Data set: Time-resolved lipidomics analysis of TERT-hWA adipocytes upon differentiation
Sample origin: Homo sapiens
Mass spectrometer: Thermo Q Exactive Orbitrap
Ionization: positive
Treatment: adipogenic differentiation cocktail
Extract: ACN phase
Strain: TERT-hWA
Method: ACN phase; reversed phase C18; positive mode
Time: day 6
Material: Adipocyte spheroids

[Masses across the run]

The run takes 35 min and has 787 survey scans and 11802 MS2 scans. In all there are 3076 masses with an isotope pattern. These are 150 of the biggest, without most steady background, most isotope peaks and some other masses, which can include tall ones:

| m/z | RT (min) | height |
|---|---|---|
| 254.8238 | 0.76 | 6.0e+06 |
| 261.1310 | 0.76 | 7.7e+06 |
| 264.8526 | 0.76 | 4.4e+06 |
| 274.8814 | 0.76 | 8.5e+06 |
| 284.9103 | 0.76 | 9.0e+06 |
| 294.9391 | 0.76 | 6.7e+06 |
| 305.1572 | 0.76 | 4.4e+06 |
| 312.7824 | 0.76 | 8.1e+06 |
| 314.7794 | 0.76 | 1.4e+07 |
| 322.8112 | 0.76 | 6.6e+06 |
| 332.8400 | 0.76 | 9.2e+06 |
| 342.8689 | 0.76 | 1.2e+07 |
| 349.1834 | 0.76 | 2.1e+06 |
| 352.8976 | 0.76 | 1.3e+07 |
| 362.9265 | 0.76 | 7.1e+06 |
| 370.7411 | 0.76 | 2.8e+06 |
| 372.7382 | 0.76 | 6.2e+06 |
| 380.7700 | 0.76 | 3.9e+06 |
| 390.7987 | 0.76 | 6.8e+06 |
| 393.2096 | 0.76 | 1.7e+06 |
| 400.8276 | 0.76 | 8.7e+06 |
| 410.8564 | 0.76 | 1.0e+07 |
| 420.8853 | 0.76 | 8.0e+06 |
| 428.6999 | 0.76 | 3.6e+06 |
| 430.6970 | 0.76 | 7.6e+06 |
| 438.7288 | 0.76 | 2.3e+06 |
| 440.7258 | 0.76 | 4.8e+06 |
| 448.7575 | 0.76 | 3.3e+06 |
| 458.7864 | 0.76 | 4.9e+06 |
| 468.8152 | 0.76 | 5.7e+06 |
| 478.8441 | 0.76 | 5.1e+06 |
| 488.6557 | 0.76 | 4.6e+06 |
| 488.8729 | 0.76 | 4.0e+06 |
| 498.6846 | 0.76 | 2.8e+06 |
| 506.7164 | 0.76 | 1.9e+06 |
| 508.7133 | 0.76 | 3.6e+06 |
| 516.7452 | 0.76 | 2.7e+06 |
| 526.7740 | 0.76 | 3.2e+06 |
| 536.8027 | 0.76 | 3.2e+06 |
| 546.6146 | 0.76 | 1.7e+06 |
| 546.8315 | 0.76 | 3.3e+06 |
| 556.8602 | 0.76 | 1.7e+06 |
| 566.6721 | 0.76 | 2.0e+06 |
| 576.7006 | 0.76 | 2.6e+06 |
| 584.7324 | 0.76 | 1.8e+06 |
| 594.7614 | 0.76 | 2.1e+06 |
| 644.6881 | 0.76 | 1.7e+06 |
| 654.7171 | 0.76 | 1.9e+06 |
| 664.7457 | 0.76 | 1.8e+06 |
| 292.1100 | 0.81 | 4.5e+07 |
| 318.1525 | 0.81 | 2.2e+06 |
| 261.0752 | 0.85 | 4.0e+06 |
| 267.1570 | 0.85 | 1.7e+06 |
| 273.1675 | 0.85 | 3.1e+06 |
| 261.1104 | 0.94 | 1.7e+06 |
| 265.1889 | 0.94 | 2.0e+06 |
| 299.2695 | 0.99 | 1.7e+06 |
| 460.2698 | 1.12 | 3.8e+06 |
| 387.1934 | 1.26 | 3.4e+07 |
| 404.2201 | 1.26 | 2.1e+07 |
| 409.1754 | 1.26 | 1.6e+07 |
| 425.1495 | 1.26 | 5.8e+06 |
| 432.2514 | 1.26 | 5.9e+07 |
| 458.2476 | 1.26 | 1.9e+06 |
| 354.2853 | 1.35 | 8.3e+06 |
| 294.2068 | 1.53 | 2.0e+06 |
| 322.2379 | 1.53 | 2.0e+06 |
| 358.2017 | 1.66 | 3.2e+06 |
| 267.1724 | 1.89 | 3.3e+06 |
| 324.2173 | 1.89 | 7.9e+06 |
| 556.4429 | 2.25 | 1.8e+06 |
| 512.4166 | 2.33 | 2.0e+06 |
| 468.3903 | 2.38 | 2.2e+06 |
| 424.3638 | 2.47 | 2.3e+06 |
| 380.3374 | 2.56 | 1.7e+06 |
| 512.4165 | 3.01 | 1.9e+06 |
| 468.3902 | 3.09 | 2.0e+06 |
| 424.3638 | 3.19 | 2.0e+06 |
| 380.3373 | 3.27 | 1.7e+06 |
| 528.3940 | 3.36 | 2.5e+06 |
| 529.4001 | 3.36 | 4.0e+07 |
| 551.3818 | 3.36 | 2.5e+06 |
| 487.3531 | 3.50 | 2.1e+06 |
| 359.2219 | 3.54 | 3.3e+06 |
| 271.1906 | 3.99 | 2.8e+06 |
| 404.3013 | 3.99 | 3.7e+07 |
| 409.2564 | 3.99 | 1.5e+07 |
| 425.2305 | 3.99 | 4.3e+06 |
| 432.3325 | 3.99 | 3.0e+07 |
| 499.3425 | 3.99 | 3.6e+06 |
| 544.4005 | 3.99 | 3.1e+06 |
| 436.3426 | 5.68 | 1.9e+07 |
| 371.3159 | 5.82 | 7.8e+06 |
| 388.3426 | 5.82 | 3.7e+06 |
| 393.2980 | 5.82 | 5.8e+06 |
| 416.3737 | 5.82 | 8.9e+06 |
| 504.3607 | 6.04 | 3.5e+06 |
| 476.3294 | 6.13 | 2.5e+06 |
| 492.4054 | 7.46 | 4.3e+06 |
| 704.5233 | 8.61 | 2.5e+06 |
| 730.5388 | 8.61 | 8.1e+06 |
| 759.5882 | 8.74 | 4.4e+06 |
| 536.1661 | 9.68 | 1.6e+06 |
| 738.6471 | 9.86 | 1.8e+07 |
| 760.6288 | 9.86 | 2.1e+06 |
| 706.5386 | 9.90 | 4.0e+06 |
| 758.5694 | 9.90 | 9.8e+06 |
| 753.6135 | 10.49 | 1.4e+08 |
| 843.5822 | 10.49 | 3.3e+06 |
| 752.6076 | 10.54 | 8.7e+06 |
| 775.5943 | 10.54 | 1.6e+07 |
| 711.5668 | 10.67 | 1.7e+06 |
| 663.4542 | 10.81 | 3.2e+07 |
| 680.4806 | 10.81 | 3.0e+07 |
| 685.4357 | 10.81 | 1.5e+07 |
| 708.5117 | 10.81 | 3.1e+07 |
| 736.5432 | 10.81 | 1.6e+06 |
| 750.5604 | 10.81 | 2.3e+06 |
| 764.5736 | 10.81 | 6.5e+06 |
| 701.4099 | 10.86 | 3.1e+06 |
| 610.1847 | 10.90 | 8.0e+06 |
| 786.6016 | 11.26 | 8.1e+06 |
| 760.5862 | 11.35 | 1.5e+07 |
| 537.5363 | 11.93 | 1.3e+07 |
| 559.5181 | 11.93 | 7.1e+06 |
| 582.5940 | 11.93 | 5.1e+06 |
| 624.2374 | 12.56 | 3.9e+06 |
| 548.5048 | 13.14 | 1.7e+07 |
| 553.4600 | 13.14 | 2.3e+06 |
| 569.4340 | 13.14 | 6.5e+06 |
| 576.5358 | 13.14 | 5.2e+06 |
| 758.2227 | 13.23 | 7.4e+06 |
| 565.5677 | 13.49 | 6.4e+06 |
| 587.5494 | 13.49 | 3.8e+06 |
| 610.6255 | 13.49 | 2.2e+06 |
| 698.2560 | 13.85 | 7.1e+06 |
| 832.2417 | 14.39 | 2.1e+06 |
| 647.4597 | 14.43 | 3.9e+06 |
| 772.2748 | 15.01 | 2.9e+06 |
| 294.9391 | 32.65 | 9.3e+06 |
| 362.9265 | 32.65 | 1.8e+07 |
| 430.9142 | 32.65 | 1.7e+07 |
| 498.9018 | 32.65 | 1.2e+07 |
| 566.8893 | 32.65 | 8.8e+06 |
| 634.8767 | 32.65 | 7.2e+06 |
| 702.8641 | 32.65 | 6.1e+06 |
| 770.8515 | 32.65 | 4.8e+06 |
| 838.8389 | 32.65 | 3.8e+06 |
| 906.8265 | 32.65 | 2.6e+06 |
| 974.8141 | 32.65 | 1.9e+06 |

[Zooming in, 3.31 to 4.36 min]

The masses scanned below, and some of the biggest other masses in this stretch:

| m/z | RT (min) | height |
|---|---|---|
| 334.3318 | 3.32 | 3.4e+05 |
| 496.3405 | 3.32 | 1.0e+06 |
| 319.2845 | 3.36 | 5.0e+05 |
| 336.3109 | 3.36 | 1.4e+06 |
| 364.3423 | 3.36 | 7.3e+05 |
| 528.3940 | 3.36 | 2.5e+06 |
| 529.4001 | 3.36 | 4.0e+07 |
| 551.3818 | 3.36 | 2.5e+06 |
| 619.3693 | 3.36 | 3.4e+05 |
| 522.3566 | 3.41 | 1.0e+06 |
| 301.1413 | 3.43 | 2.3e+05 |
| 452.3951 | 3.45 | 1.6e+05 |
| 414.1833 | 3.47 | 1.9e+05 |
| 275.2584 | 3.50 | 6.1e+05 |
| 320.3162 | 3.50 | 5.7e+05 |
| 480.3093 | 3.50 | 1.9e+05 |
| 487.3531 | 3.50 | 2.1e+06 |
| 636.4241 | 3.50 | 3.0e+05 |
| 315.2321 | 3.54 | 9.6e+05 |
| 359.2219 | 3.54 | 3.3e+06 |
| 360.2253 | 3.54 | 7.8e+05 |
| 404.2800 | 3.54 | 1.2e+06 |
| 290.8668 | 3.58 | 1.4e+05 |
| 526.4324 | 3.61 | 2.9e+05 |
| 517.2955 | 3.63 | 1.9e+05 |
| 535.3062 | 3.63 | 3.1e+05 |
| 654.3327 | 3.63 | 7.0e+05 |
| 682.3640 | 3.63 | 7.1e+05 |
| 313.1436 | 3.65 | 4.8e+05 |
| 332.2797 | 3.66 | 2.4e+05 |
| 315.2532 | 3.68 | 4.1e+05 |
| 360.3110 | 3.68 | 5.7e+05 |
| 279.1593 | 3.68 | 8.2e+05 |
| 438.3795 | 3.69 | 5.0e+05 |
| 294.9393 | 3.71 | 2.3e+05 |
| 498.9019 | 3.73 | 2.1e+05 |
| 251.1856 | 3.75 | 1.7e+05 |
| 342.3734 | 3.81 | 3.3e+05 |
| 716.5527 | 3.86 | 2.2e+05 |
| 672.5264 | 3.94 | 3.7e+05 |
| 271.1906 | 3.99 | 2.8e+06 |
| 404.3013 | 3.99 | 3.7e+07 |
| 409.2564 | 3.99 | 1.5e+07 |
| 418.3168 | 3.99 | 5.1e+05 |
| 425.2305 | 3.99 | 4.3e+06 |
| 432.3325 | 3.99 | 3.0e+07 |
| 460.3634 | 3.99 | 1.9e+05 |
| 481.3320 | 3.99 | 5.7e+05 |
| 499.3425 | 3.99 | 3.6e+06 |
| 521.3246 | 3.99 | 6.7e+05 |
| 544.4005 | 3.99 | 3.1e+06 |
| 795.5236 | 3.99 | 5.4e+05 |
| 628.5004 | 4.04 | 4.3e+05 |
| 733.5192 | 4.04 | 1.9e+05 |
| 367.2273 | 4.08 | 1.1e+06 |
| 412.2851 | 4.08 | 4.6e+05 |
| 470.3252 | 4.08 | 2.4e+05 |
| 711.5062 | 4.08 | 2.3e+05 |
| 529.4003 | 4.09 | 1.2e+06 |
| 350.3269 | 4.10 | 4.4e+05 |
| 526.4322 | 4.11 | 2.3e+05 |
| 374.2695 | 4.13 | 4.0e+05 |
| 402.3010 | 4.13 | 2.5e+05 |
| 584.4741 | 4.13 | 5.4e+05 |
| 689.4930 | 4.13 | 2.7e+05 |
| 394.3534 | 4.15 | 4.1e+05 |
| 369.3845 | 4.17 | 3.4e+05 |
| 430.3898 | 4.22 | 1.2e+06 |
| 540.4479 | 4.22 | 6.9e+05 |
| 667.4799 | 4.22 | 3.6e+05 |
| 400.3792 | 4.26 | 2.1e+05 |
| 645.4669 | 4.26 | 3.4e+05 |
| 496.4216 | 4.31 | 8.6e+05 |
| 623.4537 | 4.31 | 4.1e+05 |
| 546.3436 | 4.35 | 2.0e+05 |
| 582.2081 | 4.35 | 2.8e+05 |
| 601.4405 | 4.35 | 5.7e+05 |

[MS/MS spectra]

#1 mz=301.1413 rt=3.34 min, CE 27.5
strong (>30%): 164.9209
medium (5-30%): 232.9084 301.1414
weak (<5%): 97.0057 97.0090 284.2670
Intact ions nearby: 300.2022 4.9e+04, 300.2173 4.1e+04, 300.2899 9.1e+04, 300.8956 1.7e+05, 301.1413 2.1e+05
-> The ion is C16H22NaO4+. Another ion of the same compound would help confirm this. Some main peaks are unassigned, so the spectrum may be mixed. The spectrum may be mixed.

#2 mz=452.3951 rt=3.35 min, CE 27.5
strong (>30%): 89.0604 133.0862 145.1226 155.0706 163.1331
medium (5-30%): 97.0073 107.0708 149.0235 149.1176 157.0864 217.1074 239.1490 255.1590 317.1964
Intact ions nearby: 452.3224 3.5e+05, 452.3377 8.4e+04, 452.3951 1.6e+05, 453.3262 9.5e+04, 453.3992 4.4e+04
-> Assigned ions: 239.1490 C10H23O6+, 163.1331 C8H19O3+, 155.0706 C8H11O3+, 145.1226 C8H17O2+. C24H54NO6+; most likely C24H50O6 as [M+NH4]+. No structure assigned. The spectrum may be mixed.
Possible structures for C24H50O6 [M+NH4]+ (probability):
  CCCCCCCCCCCCCCOCCOCCOCCOCCOCCO: 0.19
  CCCCCCCCCCOCCOCCOCCOCCOCCOCCCC: 0.09
  other: 0.72

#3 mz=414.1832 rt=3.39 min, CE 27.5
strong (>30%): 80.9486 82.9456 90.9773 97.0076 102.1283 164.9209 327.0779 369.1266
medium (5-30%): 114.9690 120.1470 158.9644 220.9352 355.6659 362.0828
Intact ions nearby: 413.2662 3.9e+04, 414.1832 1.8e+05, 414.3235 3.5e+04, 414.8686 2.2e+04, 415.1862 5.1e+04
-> Losses from the precursor: C2H7N to 369.1266. Fragments with one fitting formula: 102.1283 C6H16N+.

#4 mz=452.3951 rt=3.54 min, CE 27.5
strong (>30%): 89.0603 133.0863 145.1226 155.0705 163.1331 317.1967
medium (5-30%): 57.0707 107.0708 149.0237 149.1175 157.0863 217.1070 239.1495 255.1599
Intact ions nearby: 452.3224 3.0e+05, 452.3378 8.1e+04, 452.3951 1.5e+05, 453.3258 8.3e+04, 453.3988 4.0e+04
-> C24H54NO6+; most likely C24H50O6 as [M+NH4]+. No structure assigned. The spectrum may be mixed.
Possible structures for C24H50O6 [M+NH4]+ (probability):
  CCCCCCCCCCCCCCOCCOCCOCCOCCOCCO: 0.19
  CCCCCCCCCCOCCOCCOCCOCCOCCOCCCC: 0.09
  other: 0.72

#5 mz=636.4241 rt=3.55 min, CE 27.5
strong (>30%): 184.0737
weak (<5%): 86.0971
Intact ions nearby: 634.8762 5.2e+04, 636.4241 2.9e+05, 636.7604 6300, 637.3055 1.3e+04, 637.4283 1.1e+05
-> C32H63NO9P+; most likely C32H62NO9P as [M+H]+. No structure assigned.

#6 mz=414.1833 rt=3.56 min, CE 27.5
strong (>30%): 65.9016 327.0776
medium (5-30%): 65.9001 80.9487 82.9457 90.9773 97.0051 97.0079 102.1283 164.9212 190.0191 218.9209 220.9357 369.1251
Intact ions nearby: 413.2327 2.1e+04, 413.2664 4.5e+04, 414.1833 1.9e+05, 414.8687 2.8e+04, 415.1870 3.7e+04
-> Losses from the precursor: C2H7N to 369.1251. Fragments with one fitting formula: 102.1283 C6H16N+.

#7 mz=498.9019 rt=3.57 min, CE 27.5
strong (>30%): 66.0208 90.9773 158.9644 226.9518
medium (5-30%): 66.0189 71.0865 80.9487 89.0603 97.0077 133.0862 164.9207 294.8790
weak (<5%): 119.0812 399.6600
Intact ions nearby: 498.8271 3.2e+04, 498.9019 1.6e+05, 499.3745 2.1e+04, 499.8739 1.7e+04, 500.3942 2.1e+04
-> Likely salt cluster ion.

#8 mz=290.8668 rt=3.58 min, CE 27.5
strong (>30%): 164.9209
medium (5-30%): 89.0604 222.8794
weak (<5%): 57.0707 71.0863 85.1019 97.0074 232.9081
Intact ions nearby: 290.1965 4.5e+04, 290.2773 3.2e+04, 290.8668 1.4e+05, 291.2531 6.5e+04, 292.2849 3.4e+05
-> Likely inorganic or metal-containing ion.

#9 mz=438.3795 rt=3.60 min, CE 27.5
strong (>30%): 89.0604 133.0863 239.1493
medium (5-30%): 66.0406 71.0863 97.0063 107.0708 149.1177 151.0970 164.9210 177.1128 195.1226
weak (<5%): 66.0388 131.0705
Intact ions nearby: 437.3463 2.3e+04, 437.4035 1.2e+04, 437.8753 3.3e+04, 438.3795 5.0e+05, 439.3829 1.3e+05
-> C23H52NO6+; most likely C23H48O6 as [M+NH4]+. No structure assigned. Class: Organooxygen compounds.
Possible structures for C23H48O6 [M+NH4]+ (probability):
  2-[2-[2-[2-(2-tridecoxyethoxy)ethoxy]ethoxy]ethoxy]ethanol, CCCCCCCCCCCCCOCCOCCOCCOCCOCCO: 0.15
  CCCCCCCCCCCC(C)OCCOCCOCCOCCOCCO (in silico): 0.08
  other: 0.77

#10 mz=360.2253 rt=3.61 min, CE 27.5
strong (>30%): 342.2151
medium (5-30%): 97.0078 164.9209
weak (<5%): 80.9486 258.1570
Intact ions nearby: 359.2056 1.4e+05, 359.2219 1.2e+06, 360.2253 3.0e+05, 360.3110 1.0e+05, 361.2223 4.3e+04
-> The ion is C22H31O4+. The selected precursor is its M+1 isotope peak.

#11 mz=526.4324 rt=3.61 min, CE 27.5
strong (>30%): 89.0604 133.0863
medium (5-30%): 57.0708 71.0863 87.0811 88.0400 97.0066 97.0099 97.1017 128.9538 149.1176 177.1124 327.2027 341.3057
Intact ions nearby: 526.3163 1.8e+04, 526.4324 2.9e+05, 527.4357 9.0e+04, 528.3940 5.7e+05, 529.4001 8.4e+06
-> C27H60NO8+; most likely C27H56O8 as [M+NH4]+. No structure assigned.
Possible structures for C27H56O8 [M+NH4]+ (probability):
  CCCCCCCCCCCCCOCCOCCOCCOCCOCCOCCOCCO: 0.27
  CC(C)CCCCCCCCCCOCCOCCOCCOCCOCCOCCOCCO: 0.07
  CCCCCCCCCCCC(C)OCCOCCOCCOCCOCCOCCOCCO (in silico): 0.04
  other: 0.62

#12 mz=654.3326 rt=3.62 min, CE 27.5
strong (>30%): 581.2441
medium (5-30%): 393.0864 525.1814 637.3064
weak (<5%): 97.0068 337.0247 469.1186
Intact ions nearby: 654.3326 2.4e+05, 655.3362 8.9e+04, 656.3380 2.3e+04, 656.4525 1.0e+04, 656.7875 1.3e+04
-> Best ion formula, uncertain: C33H54NO8P2+.
Possible structures for C33H50O8P2 [M+NH4]+ (probability):
  CC(C)(C)c1ccc(OP2(=O)OCC3(CO2)COP(=O)(Oc2ccc(C(C)(C)C)cc2C(C)(C)C)OC3)c(C(C)(C)C)c1: 0.33
  other: 0.67

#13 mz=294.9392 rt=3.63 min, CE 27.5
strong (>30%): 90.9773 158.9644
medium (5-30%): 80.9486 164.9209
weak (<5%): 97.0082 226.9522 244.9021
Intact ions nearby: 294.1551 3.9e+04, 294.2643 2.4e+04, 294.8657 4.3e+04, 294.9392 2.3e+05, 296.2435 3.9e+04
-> Likely salt cluster ion.

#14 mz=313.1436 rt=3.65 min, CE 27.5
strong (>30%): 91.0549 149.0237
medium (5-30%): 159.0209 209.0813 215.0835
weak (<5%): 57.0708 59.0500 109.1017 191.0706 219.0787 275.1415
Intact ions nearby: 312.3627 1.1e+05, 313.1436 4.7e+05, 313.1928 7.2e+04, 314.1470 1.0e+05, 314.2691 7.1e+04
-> Likely Benzyl butyl phthalate, CCCCOC(=O)c1ccccc1C(=O)OCc1ccccc1 or a close isomer (C19H20O4, [M+H]+). Class: Benzene and substituted derivatives.

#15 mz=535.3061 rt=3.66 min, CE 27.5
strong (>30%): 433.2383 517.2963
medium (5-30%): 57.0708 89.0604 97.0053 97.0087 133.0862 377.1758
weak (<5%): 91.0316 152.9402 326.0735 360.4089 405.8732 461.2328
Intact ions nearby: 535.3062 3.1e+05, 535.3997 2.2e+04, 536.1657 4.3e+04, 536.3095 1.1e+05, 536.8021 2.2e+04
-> Losses from the precursor: H2O to 517.2963. Fragments with one fitting formula: 133.0862 C6H13O3+, 89.0604 C4H9O2+.

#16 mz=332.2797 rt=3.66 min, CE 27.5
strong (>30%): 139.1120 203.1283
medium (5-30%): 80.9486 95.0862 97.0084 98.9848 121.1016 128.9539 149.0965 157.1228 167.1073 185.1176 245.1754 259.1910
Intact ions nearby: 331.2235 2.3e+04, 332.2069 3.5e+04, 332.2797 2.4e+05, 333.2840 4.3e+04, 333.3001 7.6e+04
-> Fragments: 259.1910 C14H27O4+, 203.1283 C10H19O4+, 167.1073 C10H15O2+, 157.1228 C9H17O2+, 139.1120 C9H15O+, 121.1016 C9H13+. Tentatively Dibutyl sebacate, CCCCOC(=O)CCCCCCCCC(=O)OCCCC (C18H34O4, [M+NH4]+).
Possible structures for C18H34O4 [M+NH4]+ (probability):
  Dibutyl sebacate, CCCCOC(=O)CCCCCCCCC(=O)OCCCC: 0.62
  10-octoxy-10-oxodecanoic acid, CCCCCCCCOC(=O)CCCCCCCCC(=O)O: 0.04
  1-O-butyl 10-O-(2-methylpropyl) decanedioate, CCCCOC(=O)CCCCCCCCC(=O)OCC(C)C: 0.04
  bis(2-methylpropyl) decanedioate, CC(C)COC(=O)CCCCCCCCC(=O)OCC(C)C: 0.03
  ditert-butyl decanedioate, CC(C)(C)OC(=O)CCCCCCCCC(=O)OC(C)(C)C: 0.03
  other: 0.24

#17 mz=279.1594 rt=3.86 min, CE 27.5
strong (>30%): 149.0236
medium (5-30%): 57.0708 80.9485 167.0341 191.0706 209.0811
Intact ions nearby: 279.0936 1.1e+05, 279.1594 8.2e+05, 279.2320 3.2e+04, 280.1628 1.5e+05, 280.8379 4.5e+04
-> C16H23O4+; most likely C16H22O4 as [M+H]+. No structure assigned.
Possible structures for C16H22O4 [M+H]+ (probability):
  2-O-pentan-2-yl 1-O-propyl benzene-1,2-dicarboxylate, CCCOC(=O)c1ccccc1C(=O)OC(C)CCC: 0.06
  Dibutyl phthalate, CCCCOC(=O)c1ccccc1C(=O)OCCCC: 0.04
  Diisobutyl phthalate, CC(C)COC(=O)c1ccccc1C(=O)OCC(C)C: 0.03
  other: 0.87

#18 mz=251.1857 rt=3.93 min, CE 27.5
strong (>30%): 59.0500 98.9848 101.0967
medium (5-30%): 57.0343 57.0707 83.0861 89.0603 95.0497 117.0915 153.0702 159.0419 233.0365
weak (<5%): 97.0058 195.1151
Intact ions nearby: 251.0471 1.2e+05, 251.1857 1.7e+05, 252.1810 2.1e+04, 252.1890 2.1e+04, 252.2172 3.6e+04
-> C12H27O5+; most likely C12H26O5 as [M+H]+. No structure assigned.
Possible structures for C12H26O5 [M+H]+ (probability):
  Tetrapropylene glycol, CC(O)COC(C)COC(C)COC(C)CO: 0.31
  1-[2-[2-(2-hydroxypropoxy)propoxy]propoxy]propan-2-ol, CC(O)COCC(C)OCC(C)OCC(C)O: 0.06
  3-[3-[3-(3-hydroxypropoxy)propoxy]propoxy]propan-1-ol, OCCCOCCCOCCCOCCCO: 0.05
  CC(O)COC(C)COCC(C)OCC(C)O: 0.03
  other: 0.55

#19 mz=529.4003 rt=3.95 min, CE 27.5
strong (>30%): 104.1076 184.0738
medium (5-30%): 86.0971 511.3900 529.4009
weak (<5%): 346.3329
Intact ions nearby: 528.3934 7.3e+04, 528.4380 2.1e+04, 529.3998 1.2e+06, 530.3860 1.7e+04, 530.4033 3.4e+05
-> Peaks explained: 511.3900 C32H51N2O3+, 104.1076 C5H14NO+, 86.0971 C5H12N+. Formula only (level 4): ion C32H53N2O4+; adduct uncertain.

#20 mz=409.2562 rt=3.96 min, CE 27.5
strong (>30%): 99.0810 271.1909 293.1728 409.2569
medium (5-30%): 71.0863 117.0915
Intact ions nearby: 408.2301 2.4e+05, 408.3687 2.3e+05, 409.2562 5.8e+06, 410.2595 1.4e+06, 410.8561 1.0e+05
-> Peaks explained: 293.1728 C15H26NaO4+, 271.1909 C15H27O4+, 99.0810 C6H11O+, 71.0863 C5H11+. Likely Tricaproin (C6:0), CCCCCC(=O)OCC(COC(=O)CCCCC)OC(=O)CCCCC (C21H38O6, [M+Na]+).
Possible structures for C21H38O6 [M+Na]+ (probability):
  Tricaproin (C6:0), CCCCCC(=O)OCC(COC(=O)CCCCC)OC(=O)CCCCC: 0.71
  2,3-bis(2-methylpentanoyloxy)propyl 2-methylpentanoate, CCCC(C)C(=O)OCC(COC(=O)C(C)CCC)OC(=O)C(C)CCC: 0.04
  2,3-bis(2-ethylbutanoyloxy)propyl 2-ethylbutanoate, CCC(CC)C(=O)OCC(COC(=O)C(CC)CC)OC(=O)C(CC)CC: 0.04
  other: 0.21

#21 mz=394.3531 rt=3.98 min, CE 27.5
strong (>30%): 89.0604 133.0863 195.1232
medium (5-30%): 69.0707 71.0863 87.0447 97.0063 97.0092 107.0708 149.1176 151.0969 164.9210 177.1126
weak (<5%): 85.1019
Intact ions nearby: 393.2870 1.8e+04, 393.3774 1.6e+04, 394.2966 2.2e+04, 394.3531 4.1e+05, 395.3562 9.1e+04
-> C21H48NO5+; most likely C21H44O5 as [M+NH4]+. No structure assigned.
Possible structures for C21H44O5 [M+NH4]+ (probability):
  2-[2-[2-(2-tridecoxyethoxy)ethoxy]ethoxy]ethanol, CCCCCCCCCCCCCOCCOCCOCCOCCO: 0.13
  2-[2-[2-(2-tridecan-7-yloxyethoxy)ethoxy]ethoxy]ethanol, CCCCCCC(CCCCCC)OCCOCCOCCOCCO: 0.06
  CCCCCCCCCCCC(C)OCCOCCOCCOCCO (in silico): 0.04
  other: 0.77

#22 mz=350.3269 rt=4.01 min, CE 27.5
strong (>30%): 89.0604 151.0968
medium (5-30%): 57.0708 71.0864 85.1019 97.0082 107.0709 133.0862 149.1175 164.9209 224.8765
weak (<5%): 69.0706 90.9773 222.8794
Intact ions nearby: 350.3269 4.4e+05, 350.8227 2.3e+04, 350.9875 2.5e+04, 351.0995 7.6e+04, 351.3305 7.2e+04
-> C19H44NO4+; most likely C19H40O4 as [M+NH4]+. No structure assigned.
Possible structures for C19H40O4 [M+NH4]+ (probability):
  2-[2-(2-tridecoxyethoxy)ethoxy]ethanol, CCCCCCCCCCCCCOCCOCCOCCO: 0.49
  2-[2-(2-tridecan-2-yloxyethoxy)ethoxy]ethanol, CCCCCCCCCCCC(C)OCCOCCOCCO: 0.05
  other: 0.46

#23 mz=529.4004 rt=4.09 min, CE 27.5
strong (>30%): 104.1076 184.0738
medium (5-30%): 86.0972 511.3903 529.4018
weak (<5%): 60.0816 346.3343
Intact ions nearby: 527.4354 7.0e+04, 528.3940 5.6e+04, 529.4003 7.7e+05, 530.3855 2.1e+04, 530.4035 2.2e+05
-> Peaks explained: 511.3903 C32H51N2O3+, 104.1076 C5H14NO+, 86.0972 C5H12N+. Formula only (level 4): ion C32H53N2O4+; adduct uncertain.

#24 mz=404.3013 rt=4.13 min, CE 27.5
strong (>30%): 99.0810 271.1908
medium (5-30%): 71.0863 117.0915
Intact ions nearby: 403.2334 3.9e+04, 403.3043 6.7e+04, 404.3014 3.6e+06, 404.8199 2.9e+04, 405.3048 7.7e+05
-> Comes out with scan 20, and together they fit one molecule, C21H38O6, as [M+Na]+ there and [M+NH4]+ here. That would make the ion C21H42NO6+.

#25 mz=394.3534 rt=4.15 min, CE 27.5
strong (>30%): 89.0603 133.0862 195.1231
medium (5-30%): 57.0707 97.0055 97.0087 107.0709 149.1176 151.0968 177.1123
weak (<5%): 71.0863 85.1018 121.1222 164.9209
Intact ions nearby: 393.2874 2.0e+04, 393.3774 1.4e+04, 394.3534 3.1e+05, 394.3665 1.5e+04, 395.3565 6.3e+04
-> C21H48NO5+; most likely C21H44O5 as [M+NH4]+. No structure assigned.
Possible structures for C21H44O5 [M+NH4]+ (probability):
  2-[2-[2-(2-tridecoxyethoxy)ethoxy]ethoxy]ethanol, CCCCCCCCCCCCCOCCOCCOCCOCCO: 0.13
  2-[2-[2-(2-tridecan-7-yloxyethoxy)ethoxy]ethoxy]ethanol, CCCCCCC(CCCCCC)OCCOCCOCCOCCO: 0.06
  CCCCCCCCCCCC(C)OCCOCCOCCOCCO (in silico): 0.04
  other: 0.77

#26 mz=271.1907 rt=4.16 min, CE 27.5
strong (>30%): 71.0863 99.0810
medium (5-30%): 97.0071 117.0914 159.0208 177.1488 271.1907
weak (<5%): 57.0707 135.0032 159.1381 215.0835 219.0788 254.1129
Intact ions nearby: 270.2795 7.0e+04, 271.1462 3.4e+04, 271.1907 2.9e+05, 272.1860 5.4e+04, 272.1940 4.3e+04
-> Elutes with scan 20, whose fragments include this mass, so it may be a piece broken off in the ion source. Going by this scan only: The ion is C15H27O4+.
Possible structures (probability):
  2,3-dihexanoyl-glycerol, CCCCCC(=O)OCC(CO)OC(=O)CCCCC as [M+H-H2O]+: 0.12
  3-hexanoyloxyprop-2-enyl hexanoate, CCCCCC(=O)OC=CCOC(=O)CCCCC as [M+H]+: 0.09
  other: 0.79

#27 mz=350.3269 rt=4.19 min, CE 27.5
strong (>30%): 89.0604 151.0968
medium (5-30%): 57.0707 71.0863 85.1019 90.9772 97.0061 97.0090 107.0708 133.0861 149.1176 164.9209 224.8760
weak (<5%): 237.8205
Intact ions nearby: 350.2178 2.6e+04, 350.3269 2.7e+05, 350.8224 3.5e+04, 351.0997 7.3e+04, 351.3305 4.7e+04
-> Assigned ions: 151.0968 C6H15O4+, 85.1019 C6H13+, 71.0863 C5H11+, 57.0707 C4H9+. C19H44NO4+; most likely C19H40O4 as [M+NH4]+. No structure assigned.
Possible structures for C19H40O4 [M+NH4]+ (probability):
  2-[2-(2-tridecoxyethoxy)ethoxy]ethanol, CCCCCCCCCCCCCOCCOCCOCCO: 0.49
  2-[2-(2-tridecan-2-yloxyethoxy)ethoxy]ethanol, CCCCCCCCCCCC(C)OCCOCCOCCO: 0.05
  other: 0.46

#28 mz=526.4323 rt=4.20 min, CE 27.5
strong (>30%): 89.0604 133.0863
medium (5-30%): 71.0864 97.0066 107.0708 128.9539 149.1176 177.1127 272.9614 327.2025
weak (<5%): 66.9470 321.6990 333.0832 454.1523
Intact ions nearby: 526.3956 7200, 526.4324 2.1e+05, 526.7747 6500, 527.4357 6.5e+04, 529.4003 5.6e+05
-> C27H60NO8+; most likely C27H56O8 as [M+NH4]+. No structure assigned. Class: Organooxygen compounds.
Possible structures for C27H56O8 [M+NH4]+ (probability):
  CCCCCCCCCCCCCOCCOCCOCCOCCOCCOCCOCCO: 0.27
  CC(C)CCCCCCCCCCOCCOCCOCCOCCOCCOCCOCCO: 0.07
  CCCCCCCCCCCC(C)OCCOCCOCCOCCOCCOCCOCCO (in silico): 0.04
  other: 0.62

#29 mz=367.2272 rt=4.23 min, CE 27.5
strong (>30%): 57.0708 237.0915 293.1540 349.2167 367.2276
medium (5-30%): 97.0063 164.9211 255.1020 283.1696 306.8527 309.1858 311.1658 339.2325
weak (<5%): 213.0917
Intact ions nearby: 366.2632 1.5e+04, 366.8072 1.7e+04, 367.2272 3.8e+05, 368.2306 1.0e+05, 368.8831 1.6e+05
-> Fragment formulas: 349.2167 C24H29O2+, 57.0708 C4H9+. The ion is C24H31O3+.

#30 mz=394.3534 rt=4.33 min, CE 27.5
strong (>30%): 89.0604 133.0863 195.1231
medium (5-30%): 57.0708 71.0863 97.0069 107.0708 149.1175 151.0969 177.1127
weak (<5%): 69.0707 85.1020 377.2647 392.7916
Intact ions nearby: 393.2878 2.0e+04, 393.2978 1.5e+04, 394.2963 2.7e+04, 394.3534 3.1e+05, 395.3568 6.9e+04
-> C21H48NO5+; most likely C21H44O5 as [M+NH4]+. No structure assigned. Class: Organooxygen compounds.
Possible structures for C21H44O5 [M+NH4]+ (probability):
  2-[2-[2-(2-tridecoxyethoxy)ethoxy]ethoxy]ethanol, CCCCCCCCCCCCCOCCOCCOCCOCCO: 0.13
  2-[2-[2-(2-tridecan-7-yloxyethoxy)ethoxy]ethoxy]ethanol, CCCCCCC(CCCCCC)OCCOCCOCCOCCO: 0.06
  CCCCCCCCCCCC(C)OCCOCCOCCOCCO (in silico): 0.04
  other: 0.77

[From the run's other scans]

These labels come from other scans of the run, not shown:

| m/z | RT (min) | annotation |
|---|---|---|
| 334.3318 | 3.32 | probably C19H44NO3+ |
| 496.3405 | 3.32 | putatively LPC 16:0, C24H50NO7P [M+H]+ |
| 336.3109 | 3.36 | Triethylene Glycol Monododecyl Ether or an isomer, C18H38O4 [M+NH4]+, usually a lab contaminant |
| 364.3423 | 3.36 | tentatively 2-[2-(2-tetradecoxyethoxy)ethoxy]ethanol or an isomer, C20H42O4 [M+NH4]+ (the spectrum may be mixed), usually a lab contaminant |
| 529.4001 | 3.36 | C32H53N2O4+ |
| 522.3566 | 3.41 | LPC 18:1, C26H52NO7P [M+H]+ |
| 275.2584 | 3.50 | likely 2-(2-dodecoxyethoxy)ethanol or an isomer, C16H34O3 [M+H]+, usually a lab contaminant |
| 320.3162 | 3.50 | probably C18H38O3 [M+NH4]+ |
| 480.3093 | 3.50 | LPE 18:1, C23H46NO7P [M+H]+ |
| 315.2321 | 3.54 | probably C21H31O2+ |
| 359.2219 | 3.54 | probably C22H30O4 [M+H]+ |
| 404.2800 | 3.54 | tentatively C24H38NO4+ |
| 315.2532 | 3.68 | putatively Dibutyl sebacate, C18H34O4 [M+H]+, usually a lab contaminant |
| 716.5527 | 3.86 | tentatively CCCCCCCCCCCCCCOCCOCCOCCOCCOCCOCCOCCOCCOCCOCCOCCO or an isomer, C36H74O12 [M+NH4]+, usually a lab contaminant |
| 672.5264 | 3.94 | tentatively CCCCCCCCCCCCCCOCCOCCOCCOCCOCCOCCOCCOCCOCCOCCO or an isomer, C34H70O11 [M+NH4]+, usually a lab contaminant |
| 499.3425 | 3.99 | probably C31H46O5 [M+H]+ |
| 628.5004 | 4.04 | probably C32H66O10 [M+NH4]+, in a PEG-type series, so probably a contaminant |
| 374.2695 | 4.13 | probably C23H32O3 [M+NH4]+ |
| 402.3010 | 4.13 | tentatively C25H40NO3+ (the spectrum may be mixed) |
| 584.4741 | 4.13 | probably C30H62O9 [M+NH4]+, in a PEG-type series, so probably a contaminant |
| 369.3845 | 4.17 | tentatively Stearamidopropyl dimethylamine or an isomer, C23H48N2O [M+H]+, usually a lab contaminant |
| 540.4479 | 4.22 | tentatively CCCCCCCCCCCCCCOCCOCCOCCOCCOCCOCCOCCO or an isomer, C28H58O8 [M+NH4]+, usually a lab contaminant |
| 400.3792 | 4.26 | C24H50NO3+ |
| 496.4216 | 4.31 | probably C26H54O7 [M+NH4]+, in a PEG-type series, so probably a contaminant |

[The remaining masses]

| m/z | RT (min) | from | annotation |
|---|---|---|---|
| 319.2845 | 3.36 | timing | probably [M+H]+ of the molecule that gives 336.3109 (Triethylene Glycol Monododecyl Ether or an isomer), usually a lab contaminant |
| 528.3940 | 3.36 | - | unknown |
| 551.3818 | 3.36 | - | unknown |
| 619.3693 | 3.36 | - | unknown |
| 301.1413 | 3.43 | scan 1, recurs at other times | probably C16H22NaO4+ (the spectrum may be mixed) (perhaps background, or a peak's tail) |
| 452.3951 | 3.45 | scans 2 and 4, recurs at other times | probably C24H50O6 [M+NH4]+ (the spectrum may be mixed) (perhaps background, or a peak's tail) |
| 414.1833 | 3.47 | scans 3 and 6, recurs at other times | unknown (perhaps background, or a peak's tail) |
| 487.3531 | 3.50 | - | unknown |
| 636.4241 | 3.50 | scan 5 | probably C32H62NO9P [M+H]+ |
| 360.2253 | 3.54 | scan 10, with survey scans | probably an isotope peak of 359.2219 |
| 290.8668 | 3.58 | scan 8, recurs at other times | probably an inorganic or metal-containing ion (perhaps background, or a peak's tail) |
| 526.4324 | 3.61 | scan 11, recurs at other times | probably C27H56O8 [M+NH4]+ (perhaps background, or a peak's tail) |
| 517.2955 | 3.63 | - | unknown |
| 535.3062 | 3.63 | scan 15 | unknown |
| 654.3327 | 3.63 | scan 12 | tentatively C33H54NO8P2+ |
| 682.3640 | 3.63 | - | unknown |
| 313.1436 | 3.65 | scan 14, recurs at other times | likely Benzyl butyl phthalate or an isomer, C19H20O4 [M+H]+, usually a lab contaminant (perhaps background, or a peak's tail) |
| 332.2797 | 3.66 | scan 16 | tentatively Dibutyl sebacate, C18H34O4 [M+NH4]+, usually a lab contaminant |
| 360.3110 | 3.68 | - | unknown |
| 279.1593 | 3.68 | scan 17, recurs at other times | probably C16H22O4 [M+H]+ (perhaps background, or a peak's tail) |
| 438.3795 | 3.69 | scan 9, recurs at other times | probably C23H48O6 [M+NH4]+ (perhaps background, or a peak's tail) |
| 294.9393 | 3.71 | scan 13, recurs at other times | probably a salt cluster ion (perhaps background, or a peak's tail) |
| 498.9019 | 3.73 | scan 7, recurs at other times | probably a salt cluster ion (perhaps background, or a peak's tail) |
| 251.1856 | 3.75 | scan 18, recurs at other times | probably C12H26O5 [M+H]+ (perhaps background, or a peak's tail) |
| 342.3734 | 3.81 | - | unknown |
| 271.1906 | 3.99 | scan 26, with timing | C15H27O4+, probably an in-source fragment of the molecule that gives 409.2564 (likely Tricaproin (C6:0)), often an added standard |
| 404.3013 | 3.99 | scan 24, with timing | probably [M+NH4]+ of the molecule that gives 409.2564 (likely Tricaproin (C6:0)), often an added standard |
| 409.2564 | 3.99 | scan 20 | likely Tricaproin (C6:0), C21H38O6 [M+Na]+, often an added standard |
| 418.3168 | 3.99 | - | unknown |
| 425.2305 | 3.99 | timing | probably [M+K]+ of the molecule that gives 409.2564 (likely Tricaproin (C6:0)), often an added standard |
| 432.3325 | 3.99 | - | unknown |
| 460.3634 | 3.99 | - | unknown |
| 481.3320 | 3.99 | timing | probably [M+H-H2O]+ of the molecule that gives 499.3425 (C31H46O5) |
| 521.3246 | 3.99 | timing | probably [M+Na]+ of the molecule that gives 499.3425 (C31H46O5) |
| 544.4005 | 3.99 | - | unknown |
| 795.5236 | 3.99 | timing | probably [2M+Na]+ of the molecule that gives 409.2564 (likely Tricaproin (C6:0)), often an added standard |
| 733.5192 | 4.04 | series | likely a PEG-type polymer or detergent, one of a series 44.026 Da apart in neutral mass |
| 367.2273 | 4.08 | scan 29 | C24H31O3+ |
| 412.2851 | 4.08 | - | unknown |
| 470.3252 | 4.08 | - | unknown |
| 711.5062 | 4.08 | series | likely a PEG-type polymer or detergent, one of a series 44.026 Da apart in neutral mass |
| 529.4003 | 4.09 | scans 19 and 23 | C32H53N2O4+ |
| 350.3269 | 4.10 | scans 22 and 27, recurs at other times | probably C19H40O4 [M+NH4]+ (perhaps background, or a peak's tail) |
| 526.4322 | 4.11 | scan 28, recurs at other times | probably C27H56O8 [M+NH4]+ (perhaps background, or a peak's tail) |
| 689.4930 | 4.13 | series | likely a PEG-type polymer or detergent, one of a series 44.026 Da apart in neutral mass |
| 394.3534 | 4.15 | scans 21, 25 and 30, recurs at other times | probably C21H44O5 [M+NH4]+ (perhaps background, or a peak's tail) |
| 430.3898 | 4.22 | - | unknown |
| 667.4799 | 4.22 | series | likely a PEG-type polymer or detergent, one of a series 44.026 Da apart in neutral mass |
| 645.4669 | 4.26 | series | likely a PEG-type polymer or detergent, one of a series 44.026 Da apart in neutral mass |
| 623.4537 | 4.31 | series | likely a PEG-type polymer or detergent, one of a series 44.026 Da apart in neutral mass |
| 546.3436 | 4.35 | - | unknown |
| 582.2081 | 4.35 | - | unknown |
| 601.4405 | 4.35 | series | likely a PEG-type polymer or detergent, one of a series 44.026 Da apart in neutral mass |

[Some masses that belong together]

- At 3.36 min, 2 masses probably come from one molecule, Triethylene Glycol Monododecyl Ether or an isomer (C18H38O4), usually a lab contaminant: 336.3109 [M+NH4]+ and 319.2845 [M+H]+.
- At 3.99 min, 5 masses probably come from one molecule, likely Tricaproin (C6:0) (C21H38O6), often an added standard: 409.2564 [M+Na]+, 404.3013 [M+NH4]+, 425.2305 [M+K]+, 795.5236 [2M+Na]+ and 271.1906 fragment.
- At 3.99 min, 3 masses probably come from one molecule, C31H46O5: 499.3425 [M+H]+, 521.3246 [M+Na]+ and 481.3320 [M+H-H2O]+.